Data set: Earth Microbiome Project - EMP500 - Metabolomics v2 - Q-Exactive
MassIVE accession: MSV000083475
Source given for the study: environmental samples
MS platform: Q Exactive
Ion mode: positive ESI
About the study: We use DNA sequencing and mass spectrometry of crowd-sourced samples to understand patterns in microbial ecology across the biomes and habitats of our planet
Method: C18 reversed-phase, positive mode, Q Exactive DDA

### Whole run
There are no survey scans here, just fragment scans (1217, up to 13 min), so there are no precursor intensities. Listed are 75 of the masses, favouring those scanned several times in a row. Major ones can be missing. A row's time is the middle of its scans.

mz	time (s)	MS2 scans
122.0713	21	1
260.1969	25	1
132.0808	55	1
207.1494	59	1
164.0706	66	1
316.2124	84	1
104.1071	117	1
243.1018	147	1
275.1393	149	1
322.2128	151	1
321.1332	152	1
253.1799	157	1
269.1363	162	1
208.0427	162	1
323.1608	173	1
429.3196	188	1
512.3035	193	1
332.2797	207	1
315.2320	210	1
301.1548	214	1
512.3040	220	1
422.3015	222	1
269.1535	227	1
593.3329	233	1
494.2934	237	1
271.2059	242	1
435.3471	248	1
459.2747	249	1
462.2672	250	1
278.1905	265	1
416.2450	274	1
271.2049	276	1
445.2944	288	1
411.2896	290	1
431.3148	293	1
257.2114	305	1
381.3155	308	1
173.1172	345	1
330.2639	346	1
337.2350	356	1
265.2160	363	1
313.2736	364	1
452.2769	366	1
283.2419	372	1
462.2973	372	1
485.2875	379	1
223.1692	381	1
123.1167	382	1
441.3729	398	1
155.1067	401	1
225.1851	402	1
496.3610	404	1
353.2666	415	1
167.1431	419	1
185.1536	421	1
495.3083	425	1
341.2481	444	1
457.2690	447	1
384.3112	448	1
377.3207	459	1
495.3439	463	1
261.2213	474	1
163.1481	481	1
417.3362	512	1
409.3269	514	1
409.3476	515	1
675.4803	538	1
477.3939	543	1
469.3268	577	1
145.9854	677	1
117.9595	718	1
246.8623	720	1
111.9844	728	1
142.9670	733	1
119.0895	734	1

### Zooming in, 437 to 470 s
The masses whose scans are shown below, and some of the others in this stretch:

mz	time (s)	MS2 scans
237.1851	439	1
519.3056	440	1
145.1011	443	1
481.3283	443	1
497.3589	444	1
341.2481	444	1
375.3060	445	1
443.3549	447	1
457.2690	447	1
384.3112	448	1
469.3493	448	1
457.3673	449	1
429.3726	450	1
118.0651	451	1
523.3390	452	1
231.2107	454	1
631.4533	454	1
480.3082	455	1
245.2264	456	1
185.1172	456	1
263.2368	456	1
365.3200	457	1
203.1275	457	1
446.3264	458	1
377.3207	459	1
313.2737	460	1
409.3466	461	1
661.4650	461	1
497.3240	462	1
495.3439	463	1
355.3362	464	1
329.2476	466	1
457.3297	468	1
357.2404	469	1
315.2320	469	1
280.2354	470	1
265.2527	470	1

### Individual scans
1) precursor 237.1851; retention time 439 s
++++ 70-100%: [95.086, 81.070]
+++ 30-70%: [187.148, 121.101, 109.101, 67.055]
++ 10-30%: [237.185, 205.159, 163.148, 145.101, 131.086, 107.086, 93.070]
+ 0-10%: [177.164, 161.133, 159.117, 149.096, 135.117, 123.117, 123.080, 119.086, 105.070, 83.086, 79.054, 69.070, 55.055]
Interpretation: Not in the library, but it fragments like FA 18:3 methyl ester offset by -56.0626 = -C4H8. Ion C15H25O2+, neutral C15H24O2. Most simply C4H8 fewer (shorter chain), position undetermined. Treat the relationship as a lead only.
Peak assignments:
  55.055: C4H7+
  67.055: C5H7+
  69.070: C5H9+
  79.054: C6H7+
  81.070: C6H9+
  83.086: C6H11+
  93.070: C7H9+
  95.086: C7H11+
  105.070: C8H9+
  107.086: C8H11+
  109.101: C8H13+
  119.086: C9H11+
  123.080: C8H11O+
  123.117: C9H15+
  149.096: C10H13O+ (C5H12O lost)
  159.117: C12H15+
  161.133: C12H17+ (C3H8O2 lost)
  163.148: C12H19+ (C3H6O2 lost)
  187.148: C14H19+
  205.159: C14H21O+ (CH4O lost)
  237.185: C15H25O2+ precursor

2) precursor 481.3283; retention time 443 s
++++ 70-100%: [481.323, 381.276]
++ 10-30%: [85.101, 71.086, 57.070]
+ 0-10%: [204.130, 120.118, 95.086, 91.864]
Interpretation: Candidate ion formulas, none certain: C24H50O7P+ 0.38; C26H45N2O6+ 0.12. Low-mass fragments fit 95.086 C7H11+, 85.101 C6H13+, 71.086 C5H11+, 57.070 C4H9+.

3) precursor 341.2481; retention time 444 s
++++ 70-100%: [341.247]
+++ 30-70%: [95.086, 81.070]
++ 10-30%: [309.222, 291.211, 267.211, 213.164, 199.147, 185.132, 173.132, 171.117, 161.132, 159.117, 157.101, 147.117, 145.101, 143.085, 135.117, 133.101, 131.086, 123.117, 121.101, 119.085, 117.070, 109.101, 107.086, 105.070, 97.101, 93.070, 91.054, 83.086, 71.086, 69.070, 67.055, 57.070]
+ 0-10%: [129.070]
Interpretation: Composition C23H33O2+; not identified further.
Peak assignments:
  57.070: C4H9+
  67.055: C5H7+
  69.070: C5H9+
  71.086: C5H11+
  81.070: C6H9+
  83.086: C6H11+
  91.054: C7H7+
  93.070: C7H9+
  95.086: C7H11+
  97.101: C7H13+
  105.070: C8H9+
  107.086: C8H11+
  109.101: C8H13+
  117.070: C9H9+
  119.085: C9H11+
  123.117: C9H15+
  129.070: C10H9+
  131.086: C10H11+
  143.085: C11H11+
  145.101: C11H13+
  147.117: C11H15+
  157.101: C12H13+
  159.117: C12H15+
  161.132: C12H17+
  171.117: C13H15+
  173.132: C13H17+
  185.132: C14H17+
  199.147: C15H19+
  213.164: C16H21+
  267.211: C20H27+ (C3H6O2 lost)
  291.211: C22H27+
  309.222: C22H29O+ (CH4O lost)
  341.247: C23H33O2+ precursor

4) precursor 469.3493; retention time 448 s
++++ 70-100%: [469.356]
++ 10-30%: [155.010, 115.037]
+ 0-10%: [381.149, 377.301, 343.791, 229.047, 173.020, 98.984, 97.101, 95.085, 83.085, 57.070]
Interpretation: Candidate ion formulas, none certain: C25H50NaO6+ 0.09. Low-mass fragments fit 97.101 C7H13+, 95.085 C7H11+, 83.085 C6H11+.

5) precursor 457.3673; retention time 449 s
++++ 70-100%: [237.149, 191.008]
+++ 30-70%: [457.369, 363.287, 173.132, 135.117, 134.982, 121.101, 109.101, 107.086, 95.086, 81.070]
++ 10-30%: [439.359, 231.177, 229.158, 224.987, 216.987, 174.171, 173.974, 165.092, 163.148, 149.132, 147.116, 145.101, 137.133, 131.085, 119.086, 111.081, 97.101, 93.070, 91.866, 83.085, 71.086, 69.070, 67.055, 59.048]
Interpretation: C30H49O3+; most likely C30H48O3 as [M+H]+. No structure assigned.
Candidates for C30H48O3 [M+H]+, with the chance of each:
  Beta-Boswellic acid, CC1CCC2(C)CCC3(C)C(=CCC4C5(C)CCC(O)C(C)(C(=O)O)C5CCC43C)C2C1C (0.12)
  CC(C)CCCC(C)C1CCC2(C)C3C(=O)CC4C(C)(C)C(=O)CCC4(C)C3C(=O)CC12C (0.07)
  C=C(CCC(C)C1CCC2(C)C3=C(C(O)CC12C)C1(C)CCC(O)C(C)C1CC3=O)C(C)C (0.04)
  none of these (0.77)
Peak assignments:
  67.055: C5H7+
  69.070: C5H9+
  71.086: C5H11+
  81.070: C6H9+
  83.085: C6H11+
  93.070: C7H9+
  95.086: C7H11+
  97.101: C7H13+
  107.086: C8H11+
  109.101: C8H13+
  111.081: C7H11O+
  119.086: C9H11+
  131.085: C10H11+
  137.133: C10H17+
  145.101: C11H13+
  147.116: C11H15+
  149.132: C11H17+
  163.148: C12H19+
  165.092: C10H13O2+
  173.132: C13H17+
  229.158: C16H21O+
  237.149: C14H21O3+
  457.369: C30H49O3+ precursor

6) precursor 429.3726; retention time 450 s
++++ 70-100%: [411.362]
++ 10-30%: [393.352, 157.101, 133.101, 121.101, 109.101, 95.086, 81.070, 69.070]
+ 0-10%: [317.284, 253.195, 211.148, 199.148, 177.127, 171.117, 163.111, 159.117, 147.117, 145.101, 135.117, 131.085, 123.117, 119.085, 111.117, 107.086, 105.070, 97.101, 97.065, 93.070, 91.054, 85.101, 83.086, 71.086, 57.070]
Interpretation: C29H49O2+; most likely C29H48O2 as [M+H]+. No structure assigned.
Candidates for C29H48O2 [M+H]+, with the chance of each:
  6alpha-hydroxystigmast-4-en-3-one, CCC(CCC(C)C1CCC2C3CC(O)C4=CC(=O)CCC4(C)C3CCC12C)C(C)C (0.09)
  CCC(CCC(C)C1CCC2C3C(=O)C=C4CC(O)CCC4(C)C3CCC12C)C(C)C (0.08)
  none of these (0.83)
Peak assignments:
  57.070: C4H9+
  69.070: C5H9+
  71.086: C5H11+
  81.070: C6H9+
  83.086: C6H11+
  85.101: C6H13+
  91.054: C7H7+
  93.070: C7H9+
  95.086: C7H11+
  97.065: C6H9O+
  97.101: C7H13+
  105.070: C8H9+
  107.086: C8H11+
  109.101: C8H13+
  111.117: C8H15+
  119.085: C9H11+
  123.117: C9H15+
  131.085: C10H11+
  145.101: C11H13+
  147.117: C11H15+
  157.101: C12H13+
  159.117: C12H15+
  163.111: C11H15O+
  171.117: C13H15+
  177.127: C12H17O+
  199.148: C15H19+
  211.148: C16H19+
  317.284: C22H37O+
  393.352: C29H45+ (2 H2O lost)
  411.362: C29H47O+ (H2O lost)

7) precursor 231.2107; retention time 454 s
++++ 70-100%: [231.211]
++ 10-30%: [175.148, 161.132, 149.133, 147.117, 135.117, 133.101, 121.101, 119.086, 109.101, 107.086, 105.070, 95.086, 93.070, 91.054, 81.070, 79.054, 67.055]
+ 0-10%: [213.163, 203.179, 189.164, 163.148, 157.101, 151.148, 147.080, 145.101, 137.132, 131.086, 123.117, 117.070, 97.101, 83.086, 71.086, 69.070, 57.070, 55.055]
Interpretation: Composition C17H27+; not identified further.
Peak assignments:
  55.055: C4H7+
  57.070: C4H9+
  67.055: C5H7+
  69.070: C5H9+
  71.086: C5H11+
  79.054: C6H7+
  81.070: C6H9+
  83.086: C6H11+
  91.054: C7H7+
  93.070: C7H9+
  95.086: C7H11+
  97.101: C7H13+
  105.070: C8H9+
  107.086: C8H11+
  109.101: C8H13+
  117.070: C9H9+
  119.086: C9H11+
  123.117: C9H15+
  131.086: C10H11+
  137.132: C10H17+ (C7H10 lost)
  145.101: C11H13+ (C6H14 lost)
  147.117: C11H15+ (C6H12 lost)
  149.133: C11H17+ (C6H10 lost)
  151.148: C11H19+ (C6H8 lost)
  161.132: C12H17+ (C5H10 lost)
  163.148: C12H19+ (C5H8 lost)
  175.148: C13H19+ (C4H8 lost)
  189.164: C14H21+ (C3H6 lost)
  203.179: C15H23+ (C2H4 lost)
  231.211: C17H27+ precursor

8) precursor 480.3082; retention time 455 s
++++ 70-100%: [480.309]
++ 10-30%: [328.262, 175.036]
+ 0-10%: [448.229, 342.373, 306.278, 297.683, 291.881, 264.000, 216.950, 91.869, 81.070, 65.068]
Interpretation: Ion formula probably C28H43NNaO4+. This ion alone may not settle the call.
Peak assignments:
  81.070: C6H9+
  175.036: C8H8NaO3+
  306.278: C18H37NNaO+
  328.262: C20H35NNaO+
  480.309: C28H43NNaO4+ precursor

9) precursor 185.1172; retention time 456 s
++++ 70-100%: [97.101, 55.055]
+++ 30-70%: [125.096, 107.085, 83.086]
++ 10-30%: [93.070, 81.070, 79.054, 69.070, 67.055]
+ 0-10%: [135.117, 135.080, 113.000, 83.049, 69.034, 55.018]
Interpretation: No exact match. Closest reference: Azelaic acid, O=C(O)CCCCCCCC(=O)O ([M+H-H2O]+ 171.1016), shifted by +14.0157 (+CH2). Ion formula C10H17O3+. Probably one more CH2 (methylated form or homolog); the site is not known.
Peak assignments:
  55.018: C3H3O+
  55.055: C4H7+
  67.055: C5H7+
  69.034: C4H5O+
  69.070: C5H9+
  79.054: C6H7+
  81.070: C6H9+
  83.049: C5H7O+
  83.086: C6H11+
  93.070: C7H9+ (C3H8O3 lost)
  97.101: C7H13+ (C3H4O3 lost)
  107.085: C8H11+ (C2H6O3 lost)
  125.096: C8H13O+ (C2H4O2 lost)
  135.080: C9H11O+

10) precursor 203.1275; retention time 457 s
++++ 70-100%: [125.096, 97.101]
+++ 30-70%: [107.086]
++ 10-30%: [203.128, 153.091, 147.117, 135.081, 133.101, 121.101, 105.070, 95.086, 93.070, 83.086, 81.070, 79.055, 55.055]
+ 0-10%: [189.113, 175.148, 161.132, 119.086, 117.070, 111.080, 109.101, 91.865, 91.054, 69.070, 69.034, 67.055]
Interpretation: [M+H]+ of C10H18O4; a weak lead is COC(=O)CCCCCCCC(=O)O or something close to it.
Candidates for C10H18O4 [M+H]+, with the chance of each:
  COC(=O)CCCCCCCC(=O)O (0.46)
  Sebacic acid, O=C(O)CCCCCCCCC(=O)O (0.09)
  none of these (0.45)
Peak assignments:
  55.055: C4H7+
  67.055: C5H7+
  69.034: C4H5O+
  69.070: C5H9+
  79.055: C6H7+
  81.070: C6H9+
  83.086: C6H11+
  91.054: C7H7+
  93.070: C7H9+
  95.086: C7H11+
  97.101: C7H13+
  105.070: C8H9+
  107.086: C8H11+
  109.101: C8H13+ (C2H6O4 lost)
  111.080: C7H11O+ (C3H8O3 lost)
  117.070: C9H9+
  119.086: C9H11+
  125.096: C8H13O+ (C2H6O3 lost)
  135.081: C9H11O+
  153.091: C9H13O2+
  189.113: C9H17O4+ (CH2 lost)
  203.128: C10H19O4+ precursor

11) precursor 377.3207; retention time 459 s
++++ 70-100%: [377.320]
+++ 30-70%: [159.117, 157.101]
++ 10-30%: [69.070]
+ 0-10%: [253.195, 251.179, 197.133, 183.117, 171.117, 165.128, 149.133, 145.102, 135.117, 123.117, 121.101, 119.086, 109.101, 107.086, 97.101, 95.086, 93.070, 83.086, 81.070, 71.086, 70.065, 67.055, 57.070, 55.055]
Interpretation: Composition C28H41+; not identified further.
Candidates for C28H44O2 [M+H-2H2O]+, with the chance of each:
  CC1=C(C=CC2=CCCC3(C)C2CCC3C(C)C=CC(C)C(C)C)CC(O)CC1O (0.06)
  CC(C)C(C)C=CC(C)C1CCC2C3=C(CCC21C)C1(C)CCC(O)CC1(O)C=C3 (in silico) (0.05)
  none of these (0.89)
Peak assignments:
  55.055: C4H7+
  57.070: C4H9+
  67.055: C5H7+
  69.070: C5H9+
  71.086: C5H11+
  81.070: C6H9+
  83.086: C6H11+
  93.070: C7H9+
  95.086: C7H11+
  97.101: C7H13+
  107.086: C8H11+
  109.101: C8H13+
  119.086: C9H11+
  123.117: C9H15+
  145.102: C11H13+
  149.133: C11H17+
  157.101: C12H13+
  159.117: C12H15+
  171.117: C13H15+
  183.117: C14H15+
  197.133: C15H17+
  251.179: C19H23+
  253.195: C19H25+
  377.320: C28H41+ precursor

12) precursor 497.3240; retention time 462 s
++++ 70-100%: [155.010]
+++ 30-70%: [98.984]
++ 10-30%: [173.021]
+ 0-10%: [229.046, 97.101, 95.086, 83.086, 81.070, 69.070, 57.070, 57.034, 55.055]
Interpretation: [M+H]+ of LPG O-18:1, C24H49O8P.
Peak assignments:
  55.055: C4H7+
  57.034: C3H5O+
  57.070: C4H9+
  69.070: C5H9+
  81.070: C6H9+
  83.086: C6H11+
  95.086: C7H11+
  97.101: C7H13+
  98.984: H4O4P+
  155.010: C3H8O5P+
  173.021: C3H10O6P+
  229.046: C6H14O7P+

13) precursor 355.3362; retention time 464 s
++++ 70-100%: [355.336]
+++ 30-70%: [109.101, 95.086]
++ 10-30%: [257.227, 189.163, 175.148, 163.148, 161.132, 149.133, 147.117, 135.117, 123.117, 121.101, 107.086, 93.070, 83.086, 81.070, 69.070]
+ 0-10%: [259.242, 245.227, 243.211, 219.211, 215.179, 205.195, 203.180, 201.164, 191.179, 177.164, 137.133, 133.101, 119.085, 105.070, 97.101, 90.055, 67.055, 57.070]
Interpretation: Ion formula probably C26H43+.
Peak assignments:
  57.070: C4H9+
  67.055: C5H7+
  69.070: C5H9+
  81.070: C6H9+
  83.086: C6H11+
  93.070: C7H9+
  95.086: C7H11+
  97.101: C7H13+
  105.070: C8H9+
  107.086: C8H11+
  109.101: C8H13+
  119.085: C9H11+
  123.117: C9H15+
  137.133: C10H17+
  147.117: C11H15+
  149.133: C11H17+
  161.132: C12H17+
  163.148: C12H19+
  175.148: C13H19+
  177.164: C13H21+
  189.163: C14H21+
  191.179: C14H23+
  201.164: C15H21+
  203.180: C15H23+
  205.195: C15H25+
  215.179: C16H23+
  219.211: C16H27+
  243.211: C18H27+
  245.227: C18H29+
  257.227: C19H29+ (C7H14 lost)
  259.242: C19H31+ (C7H12 lost)
  355.336: C26H43+ precursor

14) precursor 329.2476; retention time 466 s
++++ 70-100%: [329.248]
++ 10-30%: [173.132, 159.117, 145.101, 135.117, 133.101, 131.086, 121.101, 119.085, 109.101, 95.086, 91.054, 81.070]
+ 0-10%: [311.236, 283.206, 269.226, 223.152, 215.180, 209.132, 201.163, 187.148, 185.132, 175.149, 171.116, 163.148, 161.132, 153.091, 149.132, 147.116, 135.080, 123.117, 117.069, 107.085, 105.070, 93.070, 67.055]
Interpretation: Composition C22H33O2+; not identified further. Class: Fatty Acyls.
Peak assignments:
  67.055: C5H7+
  81.070: C6H9+
  91.054: C7H7+
  93.070: C7H9+
  95.086: C7H11+
  105.070: C8H9+
  107.085: C8H11+
  109.101: C8H13+
  117.069: C9H9+
  119.085: C9H11+
  123.117: C9H15+
  131.086: C10H11+
  135.080: C9H11O+
  145.101: C11H13+
  147.116: C11H15+
  149.132: C11H17+
  153.091: C9H13O2+
  159.117: C12H15+
  161.132: C12H17+
  163.148: C12H19+
  171.116: C13H15+
  173.132: C13H17+
  175.149: C13H19+
  185.132: C14H17+
  187.148: C14H19+
  201.163: C15H21+
  215.180: C16H23+
  269.226: C20H29+ (C2H4O2 lost)
  283.206: C20H27O+ (C2H6O lost)
  311.236: C22H31O+ (H2O lost)
  329.248: C22H33O2+ precursor

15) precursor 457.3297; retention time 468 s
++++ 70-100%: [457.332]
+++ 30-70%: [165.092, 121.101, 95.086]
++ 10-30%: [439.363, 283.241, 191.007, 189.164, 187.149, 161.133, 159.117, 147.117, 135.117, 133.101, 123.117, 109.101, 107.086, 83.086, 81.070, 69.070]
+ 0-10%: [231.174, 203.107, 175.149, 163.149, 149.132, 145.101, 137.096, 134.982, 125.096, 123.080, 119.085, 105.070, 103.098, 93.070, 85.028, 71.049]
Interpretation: Formula only (level 4): C29H44O4, [M+H]+.
Peak assignments:
  69.070: C5H9+
  71.049: C4H7O+
  81.070: C6H9+
  83.086: C6H11+
  85.028: C4H5O2+
  93.070: C7H9+
  95.086: C7H11+
  105.070: C8H9+
  107.086: C8H11+
  109.101: C8H13+
  119.085: C9H11+
  123.080: C8H11O+
  123.117: C9H15+
  125.096: C8H13O+
  137.096: C9H13O+
  145.101: C11H13+
  147.117: C11H15+
  149.132: C11H17+
  159.117: C12H15+
  161.133: C12H17+
  163.149: C12H19+
  165.092: C10H13O2+
  175.149: C13H19+
  187.149: C14H19+
  189.164: C14H21+
  203.107: C13H15O2+
  231.174: C16H23O+
  283.241: C21H31+
  457.332: C29H45O4+ precursor

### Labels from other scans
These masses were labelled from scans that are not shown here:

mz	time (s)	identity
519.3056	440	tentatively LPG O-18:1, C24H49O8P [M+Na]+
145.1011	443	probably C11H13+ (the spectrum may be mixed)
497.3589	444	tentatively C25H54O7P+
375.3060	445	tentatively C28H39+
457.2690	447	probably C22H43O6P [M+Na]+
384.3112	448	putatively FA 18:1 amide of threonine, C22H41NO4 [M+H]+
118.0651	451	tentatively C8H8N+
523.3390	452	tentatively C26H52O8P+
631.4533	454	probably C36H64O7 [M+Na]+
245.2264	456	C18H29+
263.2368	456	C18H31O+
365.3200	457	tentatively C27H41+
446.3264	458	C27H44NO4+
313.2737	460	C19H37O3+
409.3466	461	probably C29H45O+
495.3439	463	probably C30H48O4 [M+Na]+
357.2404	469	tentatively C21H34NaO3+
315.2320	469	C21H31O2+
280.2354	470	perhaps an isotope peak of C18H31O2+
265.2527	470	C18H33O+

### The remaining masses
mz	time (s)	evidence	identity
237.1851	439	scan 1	C15H25O2+
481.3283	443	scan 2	no label
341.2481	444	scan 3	C23H33O2+
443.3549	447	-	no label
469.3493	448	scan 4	no label
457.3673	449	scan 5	probably C30H48O3 [M+H]+
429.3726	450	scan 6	probably C29H48O2 [M+H]+
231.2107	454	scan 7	C17H27+
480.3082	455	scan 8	tentatively C28H43NNaO4+
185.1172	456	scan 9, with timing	probably [M+H-H2O]+ of the molecule that gives 203.1275 (tentatively COC(=O)CCCCCCCC(=O)O or an isomer)
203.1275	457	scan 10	tentatively COC(=O)CCCCCCCC(=O)O or an isomer, C10H18O4 [M+H]+
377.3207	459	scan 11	C28H41+
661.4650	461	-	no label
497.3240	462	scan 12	LPG O-18:1, C24H49O8P [M+H]+
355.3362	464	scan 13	tentatively C26H43+
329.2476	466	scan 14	C22H33O2+
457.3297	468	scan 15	probably C29H44O4 [M+H]+

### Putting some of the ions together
- At 457 s, 2 masses probably come from one molecule, tentatively COC(=O)CCCCCCCC(=O)O or an isomer (C10H18O4): 203.1275 [M+H]+ and 185.1172 [M+H-H2O]+.